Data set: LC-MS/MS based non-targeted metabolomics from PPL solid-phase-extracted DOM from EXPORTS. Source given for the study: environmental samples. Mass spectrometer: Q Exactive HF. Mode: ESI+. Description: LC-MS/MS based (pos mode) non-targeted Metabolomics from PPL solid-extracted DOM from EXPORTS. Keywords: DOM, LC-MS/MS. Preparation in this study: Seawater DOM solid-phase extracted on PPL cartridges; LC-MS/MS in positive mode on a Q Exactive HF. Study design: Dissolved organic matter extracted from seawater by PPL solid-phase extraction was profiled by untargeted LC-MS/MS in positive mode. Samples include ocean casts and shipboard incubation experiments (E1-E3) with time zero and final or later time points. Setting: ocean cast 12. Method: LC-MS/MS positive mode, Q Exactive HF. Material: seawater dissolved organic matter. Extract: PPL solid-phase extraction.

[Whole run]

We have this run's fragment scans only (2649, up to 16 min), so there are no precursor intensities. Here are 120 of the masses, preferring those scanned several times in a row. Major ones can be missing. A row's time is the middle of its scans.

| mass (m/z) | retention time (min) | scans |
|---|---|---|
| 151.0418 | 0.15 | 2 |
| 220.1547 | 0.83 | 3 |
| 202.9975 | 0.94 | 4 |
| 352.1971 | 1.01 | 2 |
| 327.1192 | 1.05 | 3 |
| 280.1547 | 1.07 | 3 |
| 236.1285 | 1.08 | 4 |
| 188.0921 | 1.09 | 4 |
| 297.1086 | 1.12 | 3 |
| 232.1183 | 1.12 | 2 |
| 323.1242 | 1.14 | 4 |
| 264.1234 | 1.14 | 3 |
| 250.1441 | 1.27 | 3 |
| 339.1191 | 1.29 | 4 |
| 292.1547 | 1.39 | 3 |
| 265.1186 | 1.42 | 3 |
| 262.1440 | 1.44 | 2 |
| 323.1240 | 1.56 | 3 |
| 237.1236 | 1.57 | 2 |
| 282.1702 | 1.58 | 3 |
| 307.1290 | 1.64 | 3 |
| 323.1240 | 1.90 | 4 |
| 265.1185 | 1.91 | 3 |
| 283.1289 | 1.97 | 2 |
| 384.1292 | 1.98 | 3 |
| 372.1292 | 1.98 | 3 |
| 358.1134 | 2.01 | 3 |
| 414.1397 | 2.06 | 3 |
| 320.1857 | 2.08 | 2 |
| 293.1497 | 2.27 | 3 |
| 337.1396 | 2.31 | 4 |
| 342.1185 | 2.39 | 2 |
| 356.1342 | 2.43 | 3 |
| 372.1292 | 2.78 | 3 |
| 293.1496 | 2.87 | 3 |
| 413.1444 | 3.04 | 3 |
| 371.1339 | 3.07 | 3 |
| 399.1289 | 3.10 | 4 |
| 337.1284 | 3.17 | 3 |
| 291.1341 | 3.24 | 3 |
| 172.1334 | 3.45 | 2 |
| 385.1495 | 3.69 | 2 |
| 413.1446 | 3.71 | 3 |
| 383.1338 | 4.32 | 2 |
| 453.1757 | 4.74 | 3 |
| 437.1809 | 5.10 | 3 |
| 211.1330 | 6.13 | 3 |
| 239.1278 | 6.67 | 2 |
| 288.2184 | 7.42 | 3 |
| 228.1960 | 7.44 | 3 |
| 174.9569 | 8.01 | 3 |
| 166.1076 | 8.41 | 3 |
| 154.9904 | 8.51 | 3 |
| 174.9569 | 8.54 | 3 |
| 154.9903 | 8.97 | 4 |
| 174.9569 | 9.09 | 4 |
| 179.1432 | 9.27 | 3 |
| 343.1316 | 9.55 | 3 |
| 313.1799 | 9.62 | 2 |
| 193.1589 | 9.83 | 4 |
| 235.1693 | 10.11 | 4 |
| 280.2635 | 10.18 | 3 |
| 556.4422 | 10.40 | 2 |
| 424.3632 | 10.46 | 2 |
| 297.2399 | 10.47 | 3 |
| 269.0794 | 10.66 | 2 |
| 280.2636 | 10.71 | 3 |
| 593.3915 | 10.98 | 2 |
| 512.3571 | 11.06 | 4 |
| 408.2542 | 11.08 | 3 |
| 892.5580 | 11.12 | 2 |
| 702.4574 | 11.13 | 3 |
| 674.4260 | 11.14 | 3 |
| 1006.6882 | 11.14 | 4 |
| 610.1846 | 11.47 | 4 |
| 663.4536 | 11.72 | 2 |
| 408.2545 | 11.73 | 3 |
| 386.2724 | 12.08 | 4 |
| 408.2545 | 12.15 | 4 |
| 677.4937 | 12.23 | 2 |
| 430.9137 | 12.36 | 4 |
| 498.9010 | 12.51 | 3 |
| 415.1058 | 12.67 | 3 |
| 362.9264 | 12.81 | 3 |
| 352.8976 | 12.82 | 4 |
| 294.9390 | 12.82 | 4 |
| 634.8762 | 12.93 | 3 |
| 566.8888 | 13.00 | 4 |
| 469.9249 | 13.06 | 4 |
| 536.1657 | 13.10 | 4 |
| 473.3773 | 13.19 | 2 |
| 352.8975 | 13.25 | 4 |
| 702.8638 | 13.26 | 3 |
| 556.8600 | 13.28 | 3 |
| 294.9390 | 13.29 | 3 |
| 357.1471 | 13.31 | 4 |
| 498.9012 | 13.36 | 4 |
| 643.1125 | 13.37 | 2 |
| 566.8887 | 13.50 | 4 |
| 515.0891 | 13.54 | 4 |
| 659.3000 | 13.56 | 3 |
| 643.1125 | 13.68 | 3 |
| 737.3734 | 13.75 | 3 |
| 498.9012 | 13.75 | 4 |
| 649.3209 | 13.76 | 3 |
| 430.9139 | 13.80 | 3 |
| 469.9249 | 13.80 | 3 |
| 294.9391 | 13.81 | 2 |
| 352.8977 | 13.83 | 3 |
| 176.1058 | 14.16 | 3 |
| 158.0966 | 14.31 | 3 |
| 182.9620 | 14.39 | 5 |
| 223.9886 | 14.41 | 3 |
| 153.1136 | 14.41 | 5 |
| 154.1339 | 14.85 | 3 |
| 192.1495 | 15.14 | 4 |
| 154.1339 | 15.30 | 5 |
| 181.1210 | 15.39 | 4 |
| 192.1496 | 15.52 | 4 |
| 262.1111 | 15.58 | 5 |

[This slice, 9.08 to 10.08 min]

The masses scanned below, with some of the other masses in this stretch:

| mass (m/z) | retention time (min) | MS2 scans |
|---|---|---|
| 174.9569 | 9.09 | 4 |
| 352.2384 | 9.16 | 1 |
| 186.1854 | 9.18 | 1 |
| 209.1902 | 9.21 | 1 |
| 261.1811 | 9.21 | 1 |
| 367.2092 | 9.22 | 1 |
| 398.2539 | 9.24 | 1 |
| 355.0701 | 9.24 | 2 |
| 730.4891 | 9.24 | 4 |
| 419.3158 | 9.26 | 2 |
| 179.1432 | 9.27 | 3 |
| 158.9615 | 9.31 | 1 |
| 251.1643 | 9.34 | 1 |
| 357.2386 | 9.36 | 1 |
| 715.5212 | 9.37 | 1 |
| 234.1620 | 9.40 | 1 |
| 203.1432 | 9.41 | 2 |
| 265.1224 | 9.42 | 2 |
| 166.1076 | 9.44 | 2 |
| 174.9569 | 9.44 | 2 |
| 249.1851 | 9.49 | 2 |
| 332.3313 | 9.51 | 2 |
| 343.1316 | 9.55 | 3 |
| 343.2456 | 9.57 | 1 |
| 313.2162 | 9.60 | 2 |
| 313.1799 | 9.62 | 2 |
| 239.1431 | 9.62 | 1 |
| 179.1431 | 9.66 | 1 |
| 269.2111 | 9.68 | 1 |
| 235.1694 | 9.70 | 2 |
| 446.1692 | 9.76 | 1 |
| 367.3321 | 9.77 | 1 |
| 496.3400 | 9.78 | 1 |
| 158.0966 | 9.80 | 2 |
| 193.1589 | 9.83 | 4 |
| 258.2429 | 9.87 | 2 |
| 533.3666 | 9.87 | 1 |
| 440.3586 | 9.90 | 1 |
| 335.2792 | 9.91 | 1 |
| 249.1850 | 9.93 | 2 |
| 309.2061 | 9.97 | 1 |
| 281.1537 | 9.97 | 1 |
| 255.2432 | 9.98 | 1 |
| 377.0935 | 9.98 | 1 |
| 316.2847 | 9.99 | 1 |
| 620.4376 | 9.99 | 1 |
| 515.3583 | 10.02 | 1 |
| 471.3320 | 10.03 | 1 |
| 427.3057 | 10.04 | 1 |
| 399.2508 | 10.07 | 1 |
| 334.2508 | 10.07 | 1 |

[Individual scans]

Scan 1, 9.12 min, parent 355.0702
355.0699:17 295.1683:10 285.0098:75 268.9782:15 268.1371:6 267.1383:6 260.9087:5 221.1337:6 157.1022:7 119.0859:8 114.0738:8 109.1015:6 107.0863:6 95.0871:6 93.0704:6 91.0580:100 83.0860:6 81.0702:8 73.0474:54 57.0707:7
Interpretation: Reads as siloxane background ion.

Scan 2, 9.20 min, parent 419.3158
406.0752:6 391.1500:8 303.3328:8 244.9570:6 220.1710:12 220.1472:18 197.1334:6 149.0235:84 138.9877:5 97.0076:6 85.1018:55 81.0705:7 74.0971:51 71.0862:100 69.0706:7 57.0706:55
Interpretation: Likely formula C26H42O4 ([M+H]+, ion C26H43O4+). Likely class: Benzene and substituted derivatives.
Peak formulas, by exact mass: m/z 57.0706 C4H9+ | m/z 69.0706 C5H9+ | m/z 71.0862 C5H11+ | m/z 81.0705 C6H9+ | m/z 85.1018 C6H13+ | m/z 149.0235 C8H5O3+ | m/z 197.1334 C15H17+ | m/z 220.1472 C14H20O2+•

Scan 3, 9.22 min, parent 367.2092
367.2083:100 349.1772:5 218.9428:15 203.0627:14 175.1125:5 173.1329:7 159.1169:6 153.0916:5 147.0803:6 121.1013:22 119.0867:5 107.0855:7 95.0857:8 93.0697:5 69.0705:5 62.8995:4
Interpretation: Tentative composition C18H32NaO6+. This scan alone may not settle the call.
Peak formulas, by exact mass: m/z 69.0705 C5H9+ | m/z 93.0697 C7H9+ | m/z 95.0857 C7H11+ | m/z 107.0855 C8H11+ | m/z 119.0867 C9H11+ | m/z 121.1013 C9H13+ | m/z 147.0803 C10H11O+ | m/z 153.0916 C9H13O2+ | m/z 159.1169 C12H15+ | m/z 173.1329 C13H17+ | m/z 175.1125 C12H15O+ | m/z 367.2083 C18H32NaO6+ precursor

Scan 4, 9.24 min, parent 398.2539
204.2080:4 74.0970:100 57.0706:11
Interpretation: Tentative composition C21H36NO6+.
Peak formulas, by exact mass: m/z 57.0706 C4H9+ | m/z 74.0970 C4H12N+

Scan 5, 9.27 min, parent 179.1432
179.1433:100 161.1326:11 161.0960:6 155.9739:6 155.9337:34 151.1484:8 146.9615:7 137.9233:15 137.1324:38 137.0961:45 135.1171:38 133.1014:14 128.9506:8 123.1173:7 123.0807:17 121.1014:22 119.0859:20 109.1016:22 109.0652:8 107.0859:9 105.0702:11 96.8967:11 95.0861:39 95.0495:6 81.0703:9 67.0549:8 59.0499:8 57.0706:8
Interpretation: Likely formula C12H18O ([M+H]+, ion C12H19O+).
Peak formulas, by exact mass: m/z 57.0706 C4H9+ | m/z 59.0499 C3H7O+ | m/z 67.0549 C5H7+ | m/z 81.0703 C6H9+ (C6H10O lost) | m/z 95.0495 C6H7O+ (C6H12 lost) | m/z 95.0861 C7H11+ (C5H8O lost) | m/z 105.0702 C8H9+ (C4H10O lost) | m/z 107.0859 C8H11+ (C4H8O lost) | m/z 109.0652 C7H9O+ (C5H10 lost) | m/z 109.1016 C8H13+ (C4H6O lost) | m/z 119.0859 C9H11+ (C3H8O lost) | m/z 121.1014 C9H13+ (C3H6O lost) | m/z 123.0807 C8H11O+ (C4H8 lost) | m/z 123.1173 C9H15+ (C3H4O lost) | m/z 133.1014 C10H13+ (C2H6O lost) | m/z 135.1171 C10H15+ (C2H4O lost) | m/z 137.0961 C9H13O+ (C3H6 lost) | m/z 137.1324 C10H17+ (C2H2O lost) | m/z 151.1484 C11H19+ (CO lost) | m/z 161.1326 C12H17+ (H2O lost) | m/z 179.1433 C12H19O+ precursor

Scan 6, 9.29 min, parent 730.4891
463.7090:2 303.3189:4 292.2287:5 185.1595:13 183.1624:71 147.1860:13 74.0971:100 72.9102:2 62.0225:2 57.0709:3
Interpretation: Formula candidates: C42H68NO9+, score 0.52. If right, neutral C42H67NO9, [M+H]+. Under C42H68NO9+: assigned product ions: 292.2287 C18H30NO2+, 74.0971 C4H12N+. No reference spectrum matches.

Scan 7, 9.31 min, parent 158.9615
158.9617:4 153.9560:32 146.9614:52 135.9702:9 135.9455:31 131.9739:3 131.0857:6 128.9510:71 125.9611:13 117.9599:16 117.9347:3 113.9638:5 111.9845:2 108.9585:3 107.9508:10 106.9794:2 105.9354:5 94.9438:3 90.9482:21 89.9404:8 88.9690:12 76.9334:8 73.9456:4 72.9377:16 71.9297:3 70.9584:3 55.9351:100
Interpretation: Reads as salt cluster ion.

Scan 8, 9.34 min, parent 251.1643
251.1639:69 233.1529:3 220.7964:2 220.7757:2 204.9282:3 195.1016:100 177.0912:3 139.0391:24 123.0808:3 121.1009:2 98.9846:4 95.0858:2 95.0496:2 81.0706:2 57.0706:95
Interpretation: Tentatively 3,5-Di-Tert-Butyl-4-Hydroxybenzoic Acid, CC(C)(C)c1cc(C(=O)O)cc(C(C)(C)C)c1O (C15H22O3, [M+H]+). Likely class: Benzene and substituted derivatives.
Peak formulas, by exact mass: m/z 57.0706 C4H9+ | m/z 139.0391 C7H7O3+ | m/z 195.1016 C11H15O3+ (C4H8 lost) | m/z 251.1639 C15H23O3+ precursor
Candidates for C15H22O3 [M+H]+, with the chance of each: 3,5-Di-Tert-Butyl-4-Hydroxybenzoic Acid, CC(C)(C)c1cc(C(=O)O)cc(C(C)(C)C)c1O 69% | not listed 31%

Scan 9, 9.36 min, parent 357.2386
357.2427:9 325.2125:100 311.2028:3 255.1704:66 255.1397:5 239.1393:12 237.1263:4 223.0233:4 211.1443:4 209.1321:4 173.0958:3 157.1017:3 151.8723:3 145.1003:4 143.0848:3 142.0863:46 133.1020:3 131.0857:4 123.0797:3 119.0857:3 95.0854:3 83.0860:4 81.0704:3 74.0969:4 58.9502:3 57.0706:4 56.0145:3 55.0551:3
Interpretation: Likely formula C18H32N2O5 ([M+H]+, ion C18H33N2O5+).
Peak formulas, by exact mass: m/z 131.0857 C10H11+ | m/z 142.0863 C7H12NO2+ | m/z 239.1393 C12H19N2O3+ | m/z 255.1704 C13H23N2O3+ | m/z 325.2125 C17H29N2O4+ (CH4O lost) | m/z 357.2427 C18H33N2O5+ precursor

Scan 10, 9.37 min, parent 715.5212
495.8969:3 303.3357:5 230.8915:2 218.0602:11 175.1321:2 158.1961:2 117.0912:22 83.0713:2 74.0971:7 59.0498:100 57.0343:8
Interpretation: Tentatively PPG (12), CC(O)COC(C)COC(C)COC(C)COC(C)COC(C)COC(C)COC(C)COC(C)COC(C)COC(C)COC(C)CO (C36H74O13, [M+H]+). Likely class: Organooxygen compounds.
Peak formulas, by exact mass: m/z 57.0343 C3H5O+ | m/z 59.0498 C3H7O+ | m/z 117.0912 C6H13O2+
Candidates for C36H74O13 [M+H]+, with the chance of each: PPG (12), CC(O)COC(C)COC(C)COC(C)COC(C)COC(C)COC(C)COC(C)COC(C)COC(C)COC(C)COC(C)CO 60% | not listed 40%

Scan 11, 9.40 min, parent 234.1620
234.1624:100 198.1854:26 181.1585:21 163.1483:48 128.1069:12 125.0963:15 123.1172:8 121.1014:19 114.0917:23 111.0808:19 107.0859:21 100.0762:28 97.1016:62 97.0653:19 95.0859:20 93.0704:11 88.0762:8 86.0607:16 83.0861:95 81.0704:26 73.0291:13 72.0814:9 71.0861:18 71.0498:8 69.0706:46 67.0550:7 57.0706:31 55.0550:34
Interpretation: Tentative composition C12H25ClNO+.
Peak formulas, by exact mass: m/z 55.0550 C4H7+ | m/z 57.0706 C4H9+ | m/z 67.0550 C5H7+ | m/z 69.0706 C5H9+ | m/z 71.0498 C4H7O+ | m/z 71.0861 C5H11+ | m/z 72.0814 C4H10N+ | m/z 81.0704 C6H9+ | m/z 83.0861 C6H11+ | m/z 86.0607 C4H8NO+ | m/z 88.0762 C4H10NO+ | m/z 93.0704 C7H9+ | m/z 95.0859 C7H11+ | m/z 97.0653 C6H9O+ | m/z 97.1016 C7H13+ | m/z 100.0762 C5H10NO+ | m/z 107.0859 C8H11+ | m/z 111.0808 C7H11O+ | m/z 114.0917 C6H12NO+ | m/z 121.1014 C9H13+ | m/z 123.1172 C9H15+ | m/z 125.0963 C8H13O+ | m/z 128.1069 C7H14NO+ | m/z 198.1854 C12H24NO+ (HCl lost) | m/z 234.1624 C12H25ClNO+ precursor
Candidates for C12H24ClNO [M+H]+, with the chance of each: 12-chlorododecanamide, NC(=O)CCCCCCCCCCCCl 37% | not listed 63%

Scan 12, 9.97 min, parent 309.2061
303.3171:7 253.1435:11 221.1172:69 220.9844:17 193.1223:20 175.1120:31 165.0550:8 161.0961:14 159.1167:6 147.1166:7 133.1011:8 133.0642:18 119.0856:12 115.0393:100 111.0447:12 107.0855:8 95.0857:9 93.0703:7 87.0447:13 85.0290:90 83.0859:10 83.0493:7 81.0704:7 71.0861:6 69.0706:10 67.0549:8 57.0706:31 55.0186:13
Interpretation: Likely formula C18H28O4 ([M+H]+, ion C18H29O4+).
Peak formulas, by exact mass: m/z 55.0186 C3H3O+ | m/z 57.0706 C4H9+ | m/z 67.0549 C5H7+ | m/z 69.0706 C5H9+ | m/z 71.0861 C5H11+ | m/z 81.0704 C6H9+ | m/z 83.0493 C5H7O+ | m/z 83.0859 C6H11+ | m/z 85.0290 C4H5O2+ | m/z 87.0447 C4H7O2+ | m/z 93.0703 C7H9+ | m/z 95.0857 C7H11+ | m/z 107.0855 C8H11+ | m/z 111.0447 C6H7O2+ | m/z 115.0393 C5H7O3+ | m/z 119.0856 C9H11+ | m/z 133.1011 C10H13+ | m/z 147.1166 C11H15+ | m/z 159.1167 C12H15+ | m/z 161.0961 C11H13O+ | m/z 165.0550 C9H9O3+ | m/z 175.1120 C12H15O+ | m/z 193.1223 C12H17O2+ | m/z 221.1172 C13H17O3+ (C5H12O lost) | m/z 253.1435 C14H21O4+ (C4H8 lost)

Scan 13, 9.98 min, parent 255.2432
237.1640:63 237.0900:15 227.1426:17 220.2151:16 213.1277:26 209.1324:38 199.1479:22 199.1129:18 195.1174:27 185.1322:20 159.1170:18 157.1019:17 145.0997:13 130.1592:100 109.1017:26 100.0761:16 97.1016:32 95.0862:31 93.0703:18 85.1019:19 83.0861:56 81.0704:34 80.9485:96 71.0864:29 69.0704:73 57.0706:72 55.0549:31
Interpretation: Tentative composition C15H31N2O+. Another ion of the same compound would help confirm this.
Peak formulas, by exact mass: m/z 55.0549 C4H7+ | m/z 57.0706 C4H9+ | m/z 69.0704 C5H9+ | m/z 71.0864 C5H11+ | m/z 81.0704 C6H9+ | m/z 83.0861 C6H11+ | m/z 85.1019 C6H13+ | m/z 93.0703 C7H9+ | m/z 95.0862 C7H11+ | m/z 97.1016 C7H13+ | m/z 100.0761 C5H10NO+ | m/z 109.1017 C8H13+ | m/z 130.1592 C8H20N+

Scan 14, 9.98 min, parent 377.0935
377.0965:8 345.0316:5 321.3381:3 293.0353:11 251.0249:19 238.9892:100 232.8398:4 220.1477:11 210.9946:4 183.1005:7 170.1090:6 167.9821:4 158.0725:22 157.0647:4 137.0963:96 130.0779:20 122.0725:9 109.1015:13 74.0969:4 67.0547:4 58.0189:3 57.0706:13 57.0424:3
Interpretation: Fragments with one fitting formula: 137.0963 C9H13O+, 109.1015 C8H13+. Formula: undetermined. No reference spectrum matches.

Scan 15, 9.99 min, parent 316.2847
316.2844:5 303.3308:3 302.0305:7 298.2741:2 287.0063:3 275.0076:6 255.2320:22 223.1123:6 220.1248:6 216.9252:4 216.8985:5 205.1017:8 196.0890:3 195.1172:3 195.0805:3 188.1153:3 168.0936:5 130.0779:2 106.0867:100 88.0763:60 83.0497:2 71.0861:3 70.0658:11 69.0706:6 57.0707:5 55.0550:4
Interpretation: Likely formula C18H37NO3 ([M+H]+, ion C18H38NO3+). Likely class: Fatty Acyls.
Peak formulas, by exact mass: m/z 55.0550 C4H7+ | m/z 57.0707 C4H9+ | m/z 69.0706 C5H9+ | m/z 70.0658 C4H8N+ | m/z 88.0763 C4H10NO+ | m/z 106.0867 C4H12NO2+ | m/z 255.2320 C16H31O2+ (C2H7NO lost) | m/z 316.2844 C18H38NO3+ precursor

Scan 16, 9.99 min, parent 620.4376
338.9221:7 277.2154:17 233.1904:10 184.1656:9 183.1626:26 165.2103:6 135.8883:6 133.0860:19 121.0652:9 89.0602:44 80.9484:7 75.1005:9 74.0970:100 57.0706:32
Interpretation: Composition C32H62NO10+; not identified further. This scan alone may not settle the call.
Peak formulas, by exact mass: m/z 57.0706 C4H9+ | m/z 89.0602 C4H9O2+ | m/z 121.0652 C8H9O+ | m/z 133.0860 C6H13O3+ | m/z 233.1904 C16H25O+

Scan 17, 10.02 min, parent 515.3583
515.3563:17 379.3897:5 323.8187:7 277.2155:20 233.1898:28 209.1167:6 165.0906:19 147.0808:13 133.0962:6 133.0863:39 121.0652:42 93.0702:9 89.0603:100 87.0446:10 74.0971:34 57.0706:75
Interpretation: Likely CC(C)(C)CC(C)(C)c1ccc(OCCOCCOCCOCCOCCOCCOCCO)cc1 (C28H50O8, [M+H]+). Likely class: Benzene and substituted derivatives.
Peak formulas, by exact mass: m/z 57.0706 C4H9+ (*C(C)(C)C) | m/z 87.0446 C4H7O2+ | m/z 93.0702 C7H9+ | m/z 121.0652 C8H9O+ | m/z 147.0808 C10H11O+ | m/z 165.0906 C10H13O2+ | m/z 233.1898 C16H25O+ (*CCOc1ccc(C(C)(C)CC(C)(C)C)cc1) | m/z 515.3563 C28H51O8+ precursor
Candidates for C28H50O8 [M+H]+, with the chance of each: CC(C)(C)CC(C)(C)c1ccc(OCCOCCOCCOCCOCCOCCOCCO)cc1 71% | not listed 29%

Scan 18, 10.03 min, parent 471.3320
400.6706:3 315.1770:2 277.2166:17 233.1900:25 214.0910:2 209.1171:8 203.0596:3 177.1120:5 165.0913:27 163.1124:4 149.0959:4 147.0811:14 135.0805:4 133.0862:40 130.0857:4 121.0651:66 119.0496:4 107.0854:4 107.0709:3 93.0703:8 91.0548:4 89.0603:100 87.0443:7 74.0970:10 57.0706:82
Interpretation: Likely CC(C)(C)CC(C)(C)c1ccc(OCCOCCOCCOCCOCCOCCO)cc1 (C26H46O7, [M+H]+). Likely class: Benzene and substituted derivatives.
Peak formulas, by exact mass: m/z 57.0706 C4H9+ (*C(C)(C)C) | m/z 87.0443 C4H7O2+ | m/z 91.0548 C7H7+ | m/z 93.0703 C7H9+ | m/z 119.0496 C8H7O+ | m/z 121.0651 C8H9O+ | m/z 147.0811 C10H11O+ | m/z 163.1124 C11H15O+ | m/z 165.0913 C10H13O2+ | m/z 209.1171 C12H17O3+ | m/z 233.1900 C16H25O+ (*CCOc1ccc(C(C)(C)CC(C)(C)C)cc1) | m/z 277.2166 C18H29O2+ (*CCOCCOc1ccc(C(C)(C)CC(C)(C)C)cc1)
Candidates for C26H46O7 [M+H]+, with the chance of each: CC(C)(C)CC(C)(C)c1ccc(OCCOCCOCCOCCOCCOCCO)cc1 77% | not listed 23%

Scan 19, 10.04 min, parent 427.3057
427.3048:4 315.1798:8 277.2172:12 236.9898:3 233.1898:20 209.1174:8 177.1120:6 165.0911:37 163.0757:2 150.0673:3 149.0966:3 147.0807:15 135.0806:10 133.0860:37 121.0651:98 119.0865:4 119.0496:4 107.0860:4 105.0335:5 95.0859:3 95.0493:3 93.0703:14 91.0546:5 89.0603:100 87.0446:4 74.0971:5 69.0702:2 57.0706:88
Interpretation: Tentatively CC(C)(C)CC(C)(C)c1ccc(OCCOCCOCCOCCOCCO)cc1 (C24H42O6, [M+H]+). Likely class: Benzene and substituted derivatives.
Peak formulas, by exact mass: m/z 57.0706 C4H9+ | m/z 87.0446 C4H7O2+ | m/z 91.0546 C7H7+ | m/z 93.0703 C7H9+ | m/z 105.0335 C7H5O+ | m/z 107.0860 C8H11+ | m/z 119.0865 C9H11+ | m/z 121.0651 C8H9O+ | m/z 135.0806 C9H11O+ | m/z 147.0807 C10H11O+ | m/z 165.0911 C10H13O2+ | m/z 209.1174 C12H17O3+ | m/z 233.1898 C16H25O+ | m/z 277.2172 C18H29O2+ | m/z 427.3048 C24H43O6+ precursor
Candidates for C24H42O6 [M+H]+, with the chance of each: CC(C)(C)CC(C)(C)c1ccc(OCCOCCOCCOCCOCCO)cc1 69% | not listed 31%

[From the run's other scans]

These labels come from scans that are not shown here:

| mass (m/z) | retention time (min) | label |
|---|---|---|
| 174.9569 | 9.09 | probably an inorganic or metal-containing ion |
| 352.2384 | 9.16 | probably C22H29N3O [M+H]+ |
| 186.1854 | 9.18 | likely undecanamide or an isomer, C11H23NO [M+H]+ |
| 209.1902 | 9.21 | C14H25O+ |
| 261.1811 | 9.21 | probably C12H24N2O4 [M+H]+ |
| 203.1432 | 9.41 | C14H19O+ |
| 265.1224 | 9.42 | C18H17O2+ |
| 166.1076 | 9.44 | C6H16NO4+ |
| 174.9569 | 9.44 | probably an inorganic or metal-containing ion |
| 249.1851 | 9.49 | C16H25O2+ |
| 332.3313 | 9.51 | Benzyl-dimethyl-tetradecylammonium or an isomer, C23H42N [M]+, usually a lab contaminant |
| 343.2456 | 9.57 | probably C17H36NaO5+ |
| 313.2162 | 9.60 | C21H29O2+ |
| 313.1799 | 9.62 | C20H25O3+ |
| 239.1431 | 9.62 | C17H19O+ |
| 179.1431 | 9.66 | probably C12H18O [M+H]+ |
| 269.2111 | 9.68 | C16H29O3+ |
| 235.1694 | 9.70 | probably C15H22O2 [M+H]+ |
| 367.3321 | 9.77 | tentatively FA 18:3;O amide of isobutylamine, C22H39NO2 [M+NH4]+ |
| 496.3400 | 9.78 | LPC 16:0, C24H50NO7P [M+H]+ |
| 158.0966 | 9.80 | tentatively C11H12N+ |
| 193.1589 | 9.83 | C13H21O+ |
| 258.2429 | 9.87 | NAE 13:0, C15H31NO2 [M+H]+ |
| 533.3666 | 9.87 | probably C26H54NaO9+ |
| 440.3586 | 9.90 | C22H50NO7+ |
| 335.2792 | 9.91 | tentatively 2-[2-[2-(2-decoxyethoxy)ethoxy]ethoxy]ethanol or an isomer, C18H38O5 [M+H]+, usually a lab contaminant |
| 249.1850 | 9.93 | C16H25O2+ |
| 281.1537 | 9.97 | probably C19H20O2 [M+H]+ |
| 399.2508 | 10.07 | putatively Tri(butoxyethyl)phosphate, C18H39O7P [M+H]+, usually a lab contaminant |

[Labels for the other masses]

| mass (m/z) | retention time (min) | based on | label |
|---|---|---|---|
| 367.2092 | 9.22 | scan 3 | tentatively C18H32NaO6+ |
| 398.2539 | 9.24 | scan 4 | tentatively C21H36NO6+ |
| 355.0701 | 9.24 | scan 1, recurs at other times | probably a siloxane background ion (perhaps background, or a peak's tail) |
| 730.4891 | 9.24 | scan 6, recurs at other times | unknown (perhaps background, or a peak's tail) |
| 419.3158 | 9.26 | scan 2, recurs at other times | probably C26H42O4 [M+H]+ (perhaps background, or a peak's tail) |
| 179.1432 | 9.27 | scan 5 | probably C12H18O [M+H]+ |
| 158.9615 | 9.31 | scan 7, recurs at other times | probably a salt cluster ion (perhaps background, or a peak's tail) |
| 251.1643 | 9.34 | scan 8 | tentatively 3,5-Di-Tert-Butyl-4-Hydroxybenzoic Acid, C15H22O3 [M+H]+, usually a lab contaminant |
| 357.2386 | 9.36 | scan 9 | probably C18H32N2O5 [M+H]+ |
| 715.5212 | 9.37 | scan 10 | tentatively PPG (12), C36H74O13 [M+H]+, usually a lab contaminant |
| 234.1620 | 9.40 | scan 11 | tentatively C12H25ClNO+ |
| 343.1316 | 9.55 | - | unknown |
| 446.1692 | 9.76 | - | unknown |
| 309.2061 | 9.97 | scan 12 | probably C18H28O4 [M+H]+ |
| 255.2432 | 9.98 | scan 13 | tentatively C15H31N2O+ |
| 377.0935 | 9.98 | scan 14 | unknown |
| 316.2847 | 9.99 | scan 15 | probably C18H37NO3 [M+H]+ |
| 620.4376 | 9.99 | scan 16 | probably C32H62NO10+ |
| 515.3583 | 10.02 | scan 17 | likely CC(C)(C)CC(C)(C)c1ccc(OCCOCCOCCOCCOCCOCCOCCO)cc1, C28H50O8 [M+H]+, usually a lab contaminant |
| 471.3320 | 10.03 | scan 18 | likely CC(C)(C)CC(C)(C)c1ccc(OCCOCCOCCOCCOCCOCCO)cc1, C26H46O7 [M+H]+, usually a lab contaminant |
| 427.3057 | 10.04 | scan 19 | tentatively CC(C)(C)CC(C)(C)c1ccc(OCCOCCOCCOCCOCCO)cc1, C24H42O6 [M+H]+, usually a lab contaminant |
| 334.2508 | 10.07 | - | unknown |